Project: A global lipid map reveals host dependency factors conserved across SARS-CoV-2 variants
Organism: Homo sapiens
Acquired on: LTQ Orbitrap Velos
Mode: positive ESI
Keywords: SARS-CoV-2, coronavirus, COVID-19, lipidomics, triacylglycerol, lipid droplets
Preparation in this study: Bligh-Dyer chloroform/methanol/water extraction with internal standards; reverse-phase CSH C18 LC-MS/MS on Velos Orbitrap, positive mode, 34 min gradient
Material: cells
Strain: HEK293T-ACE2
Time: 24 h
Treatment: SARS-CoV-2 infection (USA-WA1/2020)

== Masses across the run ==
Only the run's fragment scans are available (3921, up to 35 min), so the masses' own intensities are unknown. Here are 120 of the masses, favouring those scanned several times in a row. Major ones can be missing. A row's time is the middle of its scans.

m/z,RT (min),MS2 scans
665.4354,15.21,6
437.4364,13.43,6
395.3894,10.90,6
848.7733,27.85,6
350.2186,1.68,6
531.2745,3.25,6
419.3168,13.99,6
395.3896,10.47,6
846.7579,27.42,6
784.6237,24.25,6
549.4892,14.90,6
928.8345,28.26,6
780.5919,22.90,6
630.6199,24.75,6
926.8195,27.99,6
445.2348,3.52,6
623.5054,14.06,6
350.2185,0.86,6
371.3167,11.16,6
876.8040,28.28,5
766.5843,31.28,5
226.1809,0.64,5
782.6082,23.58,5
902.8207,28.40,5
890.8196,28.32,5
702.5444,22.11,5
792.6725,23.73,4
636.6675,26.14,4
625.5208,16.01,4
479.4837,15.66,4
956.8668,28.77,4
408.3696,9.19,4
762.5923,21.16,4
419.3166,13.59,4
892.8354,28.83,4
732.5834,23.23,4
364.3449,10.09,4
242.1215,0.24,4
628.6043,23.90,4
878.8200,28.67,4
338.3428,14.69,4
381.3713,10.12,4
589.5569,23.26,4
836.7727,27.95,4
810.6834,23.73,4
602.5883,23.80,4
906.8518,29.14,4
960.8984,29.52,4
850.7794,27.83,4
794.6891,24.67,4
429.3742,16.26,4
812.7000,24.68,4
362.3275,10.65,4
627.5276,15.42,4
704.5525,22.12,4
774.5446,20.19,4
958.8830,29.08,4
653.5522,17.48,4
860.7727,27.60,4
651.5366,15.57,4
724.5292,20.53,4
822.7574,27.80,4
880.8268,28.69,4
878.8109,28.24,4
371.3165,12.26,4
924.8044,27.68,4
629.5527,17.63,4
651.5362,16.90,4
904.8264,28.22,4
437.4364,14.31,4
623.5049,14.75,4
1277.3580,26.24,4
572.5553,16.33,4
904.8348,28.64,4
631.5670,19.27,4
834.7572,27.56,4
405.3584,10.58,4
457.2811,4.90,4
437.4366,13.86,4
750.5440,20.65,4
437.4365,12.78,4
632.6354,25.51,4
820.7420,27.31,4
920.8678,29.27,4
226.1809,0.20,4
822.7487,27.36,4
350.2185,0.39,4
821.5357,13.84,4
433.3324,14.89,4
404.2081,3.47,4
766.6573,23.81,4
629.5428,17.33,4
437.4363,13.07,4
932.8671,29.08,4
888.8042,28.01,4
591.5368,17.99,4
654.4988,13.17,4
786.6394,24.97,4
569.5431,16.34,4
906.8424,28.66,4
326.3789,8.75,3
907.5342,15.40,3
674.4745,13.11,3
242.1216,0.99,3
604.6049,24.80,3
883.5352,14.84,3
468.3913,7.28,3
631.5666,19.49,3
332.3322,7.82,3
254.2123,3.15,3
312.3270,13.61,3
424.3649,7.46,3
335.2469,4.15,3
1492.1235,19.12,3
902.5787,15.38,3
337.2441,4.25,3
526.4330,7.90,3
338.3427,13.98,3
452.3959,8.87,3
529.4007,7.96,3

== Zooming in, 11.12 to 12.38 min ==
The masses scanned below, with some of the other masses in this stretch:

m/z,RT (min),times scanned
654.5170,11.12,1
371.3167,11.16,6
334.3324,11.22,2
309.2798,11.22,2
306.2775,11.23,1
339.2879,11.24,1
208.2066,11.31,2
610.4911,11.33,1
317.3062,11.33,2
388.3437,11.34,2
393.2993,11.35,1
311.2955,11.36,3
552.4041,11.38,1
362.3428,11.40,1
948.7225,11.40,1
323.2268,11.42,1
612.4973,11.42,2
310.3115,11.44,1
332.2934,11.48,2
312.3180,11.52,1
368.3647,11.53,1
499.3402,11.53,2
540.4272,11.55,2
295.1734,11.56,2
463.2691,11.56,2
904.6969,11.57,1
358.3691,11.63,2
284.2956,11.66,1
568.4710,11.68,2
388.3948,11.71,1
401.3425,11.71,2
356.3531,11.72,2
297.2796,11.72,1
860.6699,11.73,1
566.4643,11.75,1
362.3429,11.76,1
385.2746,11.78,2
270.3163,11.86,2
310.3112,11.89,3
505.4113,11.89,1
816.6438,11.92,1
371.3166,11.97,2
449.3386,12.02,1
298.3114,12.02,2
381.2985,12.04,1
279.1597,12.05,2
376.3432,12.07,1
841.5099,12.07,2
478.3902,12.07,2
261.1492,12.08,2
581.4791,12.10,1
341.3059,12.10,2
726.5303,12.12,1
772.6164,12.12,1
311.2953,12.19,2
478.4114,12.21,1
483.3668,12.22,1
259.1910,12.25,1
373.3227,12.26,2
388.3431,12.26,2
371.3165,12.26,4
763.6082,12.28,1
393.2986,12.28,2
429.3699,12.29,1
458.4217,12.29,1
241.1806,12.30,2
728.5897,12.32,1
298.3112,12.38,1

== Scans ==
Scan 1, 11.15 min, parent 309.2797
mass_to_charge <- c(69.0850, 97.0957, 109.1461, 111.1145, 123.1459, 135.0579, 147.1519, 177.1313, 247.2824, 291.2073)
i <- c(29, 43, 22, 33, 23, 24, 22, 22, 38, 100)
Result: Tentative composition C20H37O2+. Much of the strong signal is not assigned to this ion.

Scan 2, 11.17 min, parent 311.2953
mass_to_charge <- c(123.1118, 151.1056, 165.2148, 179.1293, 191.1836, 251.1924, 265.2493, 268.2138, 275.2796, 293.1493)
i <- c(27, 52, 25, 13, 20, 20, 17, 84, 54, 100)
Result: Tentative composition C20H39O2+. Much of the strong signal is not assigned to this ion.

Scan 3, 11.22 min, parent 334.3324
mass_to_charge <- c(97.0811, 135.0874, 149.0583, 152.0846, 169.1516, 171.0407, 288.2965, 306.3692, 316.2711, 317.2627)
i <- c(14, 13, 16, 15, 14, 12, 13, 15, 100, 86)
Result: No confident match or formula.

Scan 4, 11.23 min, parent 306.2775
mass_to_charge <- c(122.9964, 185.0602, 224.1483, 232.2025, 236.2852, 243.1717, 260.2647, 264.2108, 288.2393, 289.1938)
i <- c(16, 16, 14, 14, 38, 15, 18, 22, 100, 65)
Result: The ion is C18H37NNaO+. Another ion of the same compound would help confirm this. Much of the strong signal is not assigned to this ion.

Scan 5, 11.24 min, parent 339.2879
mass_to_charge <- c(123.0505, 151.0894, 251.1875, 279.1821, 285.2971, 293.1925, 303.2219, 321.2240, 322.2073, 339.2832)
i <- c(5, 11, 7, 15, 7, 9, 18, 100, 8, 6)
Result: Tentative composition C19H40NaO3+. Another ion of the same compound would help confirm this. Much of the strong signal is not assigned to this ion.

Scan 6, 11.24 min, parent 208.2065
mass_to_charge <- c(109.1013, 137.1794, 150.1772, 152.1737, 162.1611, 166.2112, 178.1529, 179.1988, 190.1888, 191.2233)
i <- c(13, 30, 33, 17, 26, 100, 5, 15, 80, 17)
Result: Tentative composition C14H26N+. A better scan would help confirm this. Much of the strong signal is not assigned to this ion.

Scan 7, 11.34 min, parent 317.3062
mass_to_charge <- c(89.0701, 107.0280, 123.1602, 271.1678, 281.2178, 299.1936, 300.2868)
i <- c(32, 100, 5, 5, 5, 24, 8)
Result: Tentative composition C19H41O3+. A better scan would help confirm this. Much of the strong signal is not assigned to this ion.

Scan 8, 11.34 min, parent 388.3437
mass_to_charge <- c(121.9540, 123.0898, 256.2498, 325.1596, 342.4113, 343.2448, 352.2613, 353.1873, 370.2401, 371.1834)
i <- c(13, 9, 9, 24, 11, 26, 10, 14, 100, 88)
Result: Tentative composition C22H46NO4+. A better scan would help confirm this. Much of the strong signal is not assigned to this ion.

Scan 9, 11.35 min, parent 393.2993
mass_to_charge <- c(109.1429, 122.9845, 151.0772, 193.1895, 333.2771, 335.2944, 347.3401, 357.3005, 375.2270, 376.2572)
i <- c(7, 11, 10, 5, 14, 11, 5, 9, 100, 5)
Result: The ion is C22H42NaO4+. Another ion of the same compound would help confirm this. Much of the strong signal is not assigned to this ion.

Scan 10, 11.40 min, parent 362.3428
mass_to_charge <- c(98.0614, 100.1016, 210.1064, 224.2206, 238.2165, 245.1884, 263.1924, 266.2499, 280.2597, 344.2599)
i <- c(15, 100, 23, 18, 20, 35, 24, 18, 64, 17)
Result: Tentative composition C24H44NO+. Much of the strong signal is not assigned to this ion.

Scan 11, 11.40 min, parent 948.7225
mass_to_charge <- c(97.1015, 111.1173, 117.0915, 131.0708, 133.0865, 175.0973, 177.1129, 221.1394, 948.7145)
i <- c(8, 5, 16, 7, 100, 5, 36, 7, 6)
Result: [M+NH4]+ of C48H98O16; a weak lead is CCCCCCCCCCCCCCCCCCOCCOCCOCCOCCOCCOCCOCCOCCOCCOCCOCCOCCOCCOCCOCCO or something close to it. (p = 0.61). Likely class: Organooxygen compounds.
Annotated peaks:
  948.7145 = precursor
  221.1394 = C10H21O5+
  177.1129 = C8H17O4+
  175.0973 = C8H15O4+
  133.0865 = C6H13O3+
  131.0708 = C6H11O3+
  117.0915 = C6H13O2+
  111.1173 = C8H15+
  97.1015 = C7H13+

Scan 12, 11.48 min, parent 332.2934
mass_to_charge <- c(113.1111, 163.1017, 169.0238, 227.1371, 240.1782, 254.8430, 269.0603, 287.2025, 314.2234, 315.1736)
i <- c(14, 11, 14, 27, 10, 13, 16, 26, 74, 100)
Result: Tentative composition C20H39NNaO+. Another ion of the same compound would help confirm this. Much of the strong signal is not assigned to this ion.

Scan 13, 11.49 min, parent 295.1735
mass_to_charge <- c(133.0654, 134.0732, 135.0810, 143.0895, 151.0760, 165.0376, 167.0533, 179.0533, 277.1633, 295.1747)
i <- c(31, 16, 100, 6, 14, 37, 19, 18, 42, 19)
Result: Tentative composition C17H27O2S+. (p = 0.79).
Annotated peaks:
  295.1747 = precursor
  277.1633 = C17H25OS+ (loss of H2O)
  179.0533 = C10H11OS+ (loss of C7H16O)
  167.0533 = C9H11OS+ (loss of C8H16O)
  165.0376 = C9H9OS+ (loss of C8H18O)
  151.0760 = C9H11O2+ (loss of C8H16S)
  143.0895 = C8H15S+ (loss of C9H12O2)
  135.0810 = C9H11O+ (loss of C8H16OS)
  134.0732 = C9H10O+•
  133.0654 = C9H9O+ (loss of C8H18OS)

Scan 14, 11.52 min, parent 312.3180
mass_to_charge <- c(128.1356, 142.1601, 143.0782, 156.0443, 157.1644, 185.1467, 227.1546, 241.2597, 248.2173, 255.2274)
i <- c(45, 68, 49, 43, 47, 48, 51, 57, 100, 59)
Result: Unknown.

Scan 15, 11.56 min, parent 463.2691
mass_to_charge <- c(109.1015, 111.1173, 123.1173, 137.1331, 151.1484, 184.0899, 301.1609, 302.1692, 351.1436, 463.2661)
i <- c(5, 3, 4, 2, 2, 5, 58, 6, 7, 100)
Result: Fragments with one fitting formula: 123.1173 C9H15+, 109.1015 C8H13+.

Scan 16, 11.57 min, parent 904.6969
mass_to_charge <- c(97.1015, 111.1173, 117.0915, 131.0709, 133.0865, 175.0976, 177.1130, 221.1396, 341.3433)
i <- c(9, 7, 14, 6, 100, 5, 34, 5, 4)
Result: [M+NH4]+ of C46H94O15; a weak lead is CCCCCCCCCCCCCCCCCCOCCOCCOCCOCCOCCOCCOCCOCCOCCOCCOCCOCCOCCOCCO or something close to it. (p = 0.59).
Annotated peaks:
  341.3433 = C22H45O2+
  221.1396 = C10H21O5+
  177.1130 = C8H17O4+
  175.0976 = C8H15O4+
  133.0865 = C6H13O3+
  131.0709 = C6H11O3+
  117.0915 = C6H13O2+
  111.1173 = C8H15+
  97.1015 = C7H13+

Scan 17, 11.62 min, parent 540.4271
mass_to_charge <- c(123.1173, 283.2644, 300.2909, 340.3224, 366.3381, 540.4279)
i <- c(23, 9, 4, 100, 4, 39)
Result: The ion is C31H58NO6+. (p = 0.99). Likely class: Fatty Acyls.
Annotated peaks:
  540.4279 = precursor
  366.3381 = C23H44NO2+ (loss of C8H14O4)
  340.3224 = C21H42NO2+
  300.2909 = C18H38NO2+
  283.2644 = C18H35O2+
  123.1173 = C9H15+

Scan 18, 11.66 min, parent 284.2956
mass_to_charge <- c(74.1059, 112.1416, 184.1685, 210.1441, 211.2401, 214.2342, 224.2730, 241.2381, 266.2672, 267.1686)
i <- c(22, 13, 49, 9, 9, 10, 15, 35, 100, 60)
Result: Tentative composition C18H38NO+. Much of the strong signal is not assigned to this ion.

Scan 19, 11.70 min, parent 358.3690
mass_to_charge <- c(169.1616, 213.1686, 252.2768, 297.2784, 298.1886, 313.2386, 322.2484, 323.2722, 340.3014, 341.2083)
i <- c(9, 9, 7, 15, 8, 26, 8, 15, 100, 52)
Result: Tentative composition C22H48NO2+.

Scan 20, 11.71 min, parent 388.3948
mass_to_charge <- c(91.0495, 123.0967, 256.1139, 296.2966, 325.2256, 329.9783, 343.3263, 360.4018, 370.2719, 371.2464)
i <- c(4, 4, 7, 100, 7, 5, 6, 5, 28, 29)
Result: The ion is C27H50N+. A better scan would help confirm this. Much of the strong signal is not assigned to this ion.

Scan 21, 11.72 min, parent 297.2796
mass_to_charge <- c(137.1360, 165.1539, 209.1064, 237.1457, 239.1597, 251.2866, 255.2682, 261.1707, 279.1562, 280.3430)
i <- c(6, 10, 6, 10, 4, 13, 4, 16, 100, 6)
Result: Tentative composition C19H37O2+. Much of the strong signal is not assigned to this ion.

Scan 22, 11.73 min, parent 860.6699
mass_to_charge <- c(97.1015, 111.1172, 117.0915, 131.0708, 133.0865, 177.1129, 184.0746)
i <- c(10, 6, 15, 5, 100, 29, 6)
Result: [M+NH4]+ of C44H90O14; a weak lead is CCCCCCCCCCCCCCCCCCOCCOCCOCCOCCOCCOCCOCCOCCOCCOCCOCCOCCOCCO or something close to it. (p = 0.54). Likely class: Organooxygen compounds.
Annotated peaks:
  177.1129 = C8H17O4+
  133.0865 = C6H13O3+
  131.0708 = C6H11O3+
  117.0915 = C6H13O2+
  111.1172 = C8H15+
  97.1015 = C7H13+

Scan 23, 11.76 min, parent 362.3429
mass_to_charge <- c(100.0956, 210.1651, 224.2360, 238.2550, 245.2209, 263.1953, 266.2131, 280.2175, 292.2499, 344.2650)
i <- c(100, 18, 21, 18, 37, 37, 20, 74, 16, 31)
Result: Tentative composition C24H44NO+. Much of the strong signal is not assigned to this ion.

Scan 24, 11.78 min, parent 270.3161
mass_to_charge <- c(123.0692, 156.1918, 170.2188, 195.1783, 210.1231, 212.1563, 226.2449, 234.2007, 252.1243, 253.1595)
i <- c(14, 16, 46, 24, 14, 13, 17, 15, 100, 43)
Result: Tentative composition C18H40N+. Much of the strong signal is not assigned to this ion.

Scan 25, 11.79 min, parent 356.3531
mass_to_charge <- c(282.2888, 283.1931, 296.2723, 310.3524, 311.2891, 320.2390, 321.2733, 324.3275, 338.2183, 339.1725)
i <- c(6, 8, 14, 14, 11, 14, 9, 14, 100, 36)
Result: Tentative composition C22H46NO2+. Much of the strong signal is not assigned to this ion.

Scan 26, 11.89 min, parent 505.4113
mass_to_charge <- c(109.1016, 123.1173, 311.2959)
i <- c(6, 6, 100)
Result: Formula candidates: C28H57O7+, score 0.78. The first would be C28H56O7 as [M+H]+. If C28H57O7+: assigned product ions: 311.2959 C20H39O2+, 123.1173 C9H15+, 109.1016 C8H13+.

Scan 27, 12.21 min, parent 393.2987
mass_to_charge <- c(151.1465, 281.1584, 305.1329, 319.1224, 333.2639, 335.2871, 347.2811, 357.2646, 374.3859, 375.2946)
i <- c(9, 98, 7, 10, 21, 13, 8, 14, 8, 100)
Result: The ion is C22H42NaO4+. Another ion of the same compound would help confirm this. Much of the strong signal is not assigned to this ion.

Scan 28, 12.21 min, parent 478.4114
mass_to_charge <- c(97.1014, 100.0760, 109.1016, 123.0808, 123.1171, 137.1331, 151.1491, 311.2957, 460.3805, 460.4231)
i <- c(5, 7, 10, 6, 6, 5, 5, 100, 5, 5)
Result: Likely formula C26H52O6 ([M+NH4]+, ion C26H56NO6+). Much of the strong signal is not assigned to this ion.

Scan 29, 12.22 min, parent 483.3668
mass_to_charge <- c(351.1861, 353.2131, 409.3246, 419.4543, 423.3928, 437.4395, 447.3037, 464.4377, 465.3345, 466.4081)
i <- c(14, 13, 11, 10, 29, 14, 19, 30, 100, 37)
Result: Appears at about the same time as scan 28, and together they fit one molecule, C26H52O6, as [M+NH4]+ there and [M+Na]+ here. The ion is then C26H52NaO6+.

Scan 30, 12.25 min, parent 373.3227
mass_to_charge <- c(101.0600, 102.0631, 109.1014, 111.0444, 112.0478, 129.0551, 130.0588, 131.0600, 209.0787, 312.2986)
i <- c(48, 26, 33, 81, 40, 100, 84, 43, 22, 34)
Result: Fragments with one fitting formula: 129.0551 C6H9O3+, 111.0444 C6H7O2+, 109.1014 C8H13+, 101.0600 C5H9O2+.

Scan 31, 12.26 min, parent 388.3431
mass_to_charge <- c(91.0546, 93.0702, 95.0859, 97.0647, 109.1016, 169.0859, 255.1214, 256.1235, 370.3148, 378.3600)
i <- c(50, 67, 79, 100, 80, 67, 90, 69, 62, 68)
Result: Tentative composition C22H46NO4+. A better scan would help confirm this. (p = 0.83).
Annotated peaks:
  169.0859 = C9H13O3+
  109.1016 = C8H13+
  97.0647 = C6H9O+
  95.0859 = C7H11+
  93.0702 = C7H9+
  91.0546 = C7H7+

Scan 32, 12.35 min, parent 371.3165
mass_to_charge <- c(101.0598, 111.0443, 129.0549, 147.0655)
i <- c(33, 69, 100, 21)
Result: [M+H]+ of C22H42O4, probably Di(2-ethylhexyl) adipate, CCCCC(CC)COC(=O)CCCCC(=O)OCC(CC)CCCC. (p = 0.76). Likely class: Fatty Acyls.
Annotated peaks:
  147.0655 = C6H11O4+
  129.0549 = C6H9O3+
  111.0443 = C6H7O2+
  101.0598 = C5H9O2+
Structure candidates for C22H42O4 [M+H]+, most likely first:
  Di(2-ethylhexyl) adipate, CCCCC(CC)COC(=O)CCCCC(=O)OCC(CC)CCCC: 0.76
  Dioctyl adipate, CCCCCCCCOC(=O)CCCCC(=O)OCCCCCCCC: 0.07
  something else: 0.17

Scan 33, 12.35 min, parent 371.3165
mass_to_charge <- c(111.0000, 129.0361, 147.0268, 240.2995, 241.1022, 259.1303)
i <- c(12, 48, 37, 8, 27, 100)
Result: The ion is C22H43O4+. A better scan would help confirm this. Much of the strong signal is not assigned to this ion.

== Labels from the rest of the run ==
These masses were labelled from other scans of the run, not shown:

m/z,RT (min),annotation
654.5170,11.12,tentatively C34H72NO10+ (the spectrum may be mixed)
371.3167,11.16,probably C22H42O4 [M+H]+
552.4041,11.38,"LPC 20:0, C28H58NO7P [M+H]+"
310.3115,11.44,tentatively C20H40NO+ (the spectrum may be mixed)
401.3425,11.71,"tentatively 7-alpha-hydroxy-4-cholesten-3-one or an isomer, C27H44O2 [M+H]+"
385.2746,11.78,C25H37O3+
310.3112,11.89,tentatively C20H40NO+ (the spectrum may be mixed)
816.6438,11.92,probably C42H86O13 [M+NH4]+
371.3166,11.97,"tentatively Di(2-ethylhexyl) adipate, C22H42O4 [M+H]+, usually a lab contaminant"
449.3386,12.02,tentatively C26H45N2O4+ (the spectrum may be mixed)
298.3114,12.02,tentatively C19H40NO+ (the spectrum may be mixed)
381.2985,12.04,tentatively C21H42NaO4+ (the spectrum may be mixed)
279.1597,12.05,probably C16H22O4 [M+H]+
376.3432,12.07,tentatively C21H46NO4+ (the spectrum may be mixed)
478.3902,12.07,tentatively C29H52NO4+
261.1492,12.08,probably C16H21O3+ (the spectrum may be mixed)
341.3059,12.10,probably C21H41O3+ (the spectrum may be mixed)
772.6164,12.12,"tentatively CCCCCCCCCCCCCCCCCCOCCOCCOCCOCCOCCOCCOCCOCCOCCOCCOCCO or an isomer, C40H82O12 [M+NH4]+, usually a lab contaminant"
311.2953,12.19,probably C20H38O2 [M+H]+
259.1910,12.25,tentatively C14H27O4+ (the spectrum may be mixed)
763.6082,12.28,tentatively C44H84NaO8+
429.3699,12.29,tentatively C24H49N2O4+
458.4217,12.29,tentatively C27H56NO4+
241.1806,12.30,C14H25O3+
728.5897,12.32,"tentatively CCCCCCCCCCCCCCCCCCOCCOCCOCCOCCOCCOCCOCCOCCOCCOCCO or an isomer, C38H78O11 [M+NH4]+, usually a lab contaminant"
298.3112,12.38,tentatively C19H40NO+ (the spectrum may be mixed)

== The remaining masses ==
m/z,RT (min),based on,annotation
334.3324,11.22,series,"probably a PEG-type polymer or detergent, one of a series with steps of C2H4O"
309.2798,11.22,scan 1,tentatively C20H37O2+ (the spectrum may be mixed)
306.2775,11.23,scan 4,probably C18H37NNaO+ (the spectrum may be mixed)
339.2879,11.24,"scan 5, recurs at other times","tentatively C19H40NaO3+ (the spectrum may be mixed) (perhaps background, or a peak's tail)"
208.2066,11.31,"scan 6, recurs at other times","tentatively C14H26N+ (the spectrum may be mixed) (perhaps background, or a peak's tail)"
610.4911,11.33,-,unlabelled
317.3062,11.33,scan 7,tentatively C19H41O3+ (the spectrum may be mixed)
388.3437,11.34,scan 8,tentatively C22H46NO4+ (the spectrum may be mixed)
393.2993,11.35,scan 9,probably C22H42NaO4+ (the spectrum may be mixed)
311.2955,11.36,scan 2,tentatively C20H39O2+ (the spectrum may be mixed)
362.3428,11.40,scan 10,tentatively C24H44NO+ (the spectrum may be mixed)
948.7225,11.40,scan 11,"tentatively CCCCCCCCCCCCCCCCCCOCCOCCOCCOCCOCCOCCOCCOCCOCCOCCOCCOCCOCCOCCOCCO or an isomer, C48H98O16 [M+NH4]+, usually a lab contaminant"
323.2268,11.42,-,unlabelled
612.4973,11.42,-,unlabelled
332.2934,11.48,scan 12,tentatively C20H39NNaO+ (the spectrum may be mixed)
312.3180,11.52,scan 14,unlabelled
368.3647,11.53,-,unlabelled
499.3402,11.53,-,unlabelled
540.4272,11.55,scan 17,C31H58NO6+
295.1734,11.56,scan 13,tentatively C17H27O2S+
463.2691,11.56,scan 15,unlabelled
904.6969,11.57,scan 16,"tentatively CCCCCCCCCCCCCCCCCCOCCOCCOCCOCCOCCOCCOCCOCCOCCOCCOCCOCCOCCOCCO or an isomer, C46H94O15 [M+NH4]+, usually a lab contaminant"
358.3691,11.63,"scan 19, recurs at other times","tentatively C22H48NO2+ (perhaps background, or a peak's tail)"
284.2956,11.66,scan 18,tentatively C18H38NO+ (the spectrum may be mixed)
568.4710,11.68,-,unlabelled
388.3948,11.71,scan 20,probably C27H50N+ (the spectrum may be mixed)
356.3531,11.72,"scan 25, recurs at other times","tentatively C22H46NO2+ (the spectrum may be mixed) (perhaps background, or a peak's tail)"
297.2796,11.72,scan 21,tentatively C19H37O2+ (the spectrum may be mixed)
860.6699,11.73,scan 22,"tentatively CCCCCCCCCCCCCCCCCCOCCOCCOCCOCCOCCOCCOCCOCCOCCOCCOCCOCCOCCO or an isomer, C44H90O14 [M+NH4]+, usually a lab contaminant"
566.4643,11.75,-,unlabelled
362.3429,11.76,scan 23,tentatively C24H44NO+ (the spectrum may be mixed)
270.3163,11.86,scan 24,tentatively C18H40N+ (the spectrum may be mixed)
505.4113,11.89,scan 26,unlabelled
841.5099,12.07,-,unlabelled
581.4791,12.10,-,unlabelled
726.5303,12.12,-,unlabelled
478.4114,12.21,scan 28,probably C26H52O6 [M+NH4]+ (the spectrum may be mixed)
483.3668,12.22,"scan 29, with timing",probably [M+Na]+ of the molecule that gives 478.4114 (C26H52O6)
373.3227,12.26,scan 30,unlabelled
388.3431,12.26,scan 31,tentatively C22H46NO4+
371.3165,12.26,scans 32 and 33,"likely Di(2-ethylhexyl) adipate, C22H42O4 [M+H]+, usually a lab contaminant"
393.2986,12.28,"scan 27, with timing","probably [M+Na]+ of the molecule that gives 371.3165 (likely Di(2-ethylhexyl) adipate), usually a lab contaminant"

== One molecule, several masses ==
- At 12.21 min, 2 masses probably come from one molecule, C26H52O6: 478.4114 [M+NH4]+ and 483.3668 [M+Na]+.
- At 12.26 min, 2 masses probably come from one molecule, likely Di(2-ethylhexyl) adipate (C22H42O4), usually a lab contaminant: 371.3165 [M+H]+ and 393.2986 [M+Na]+.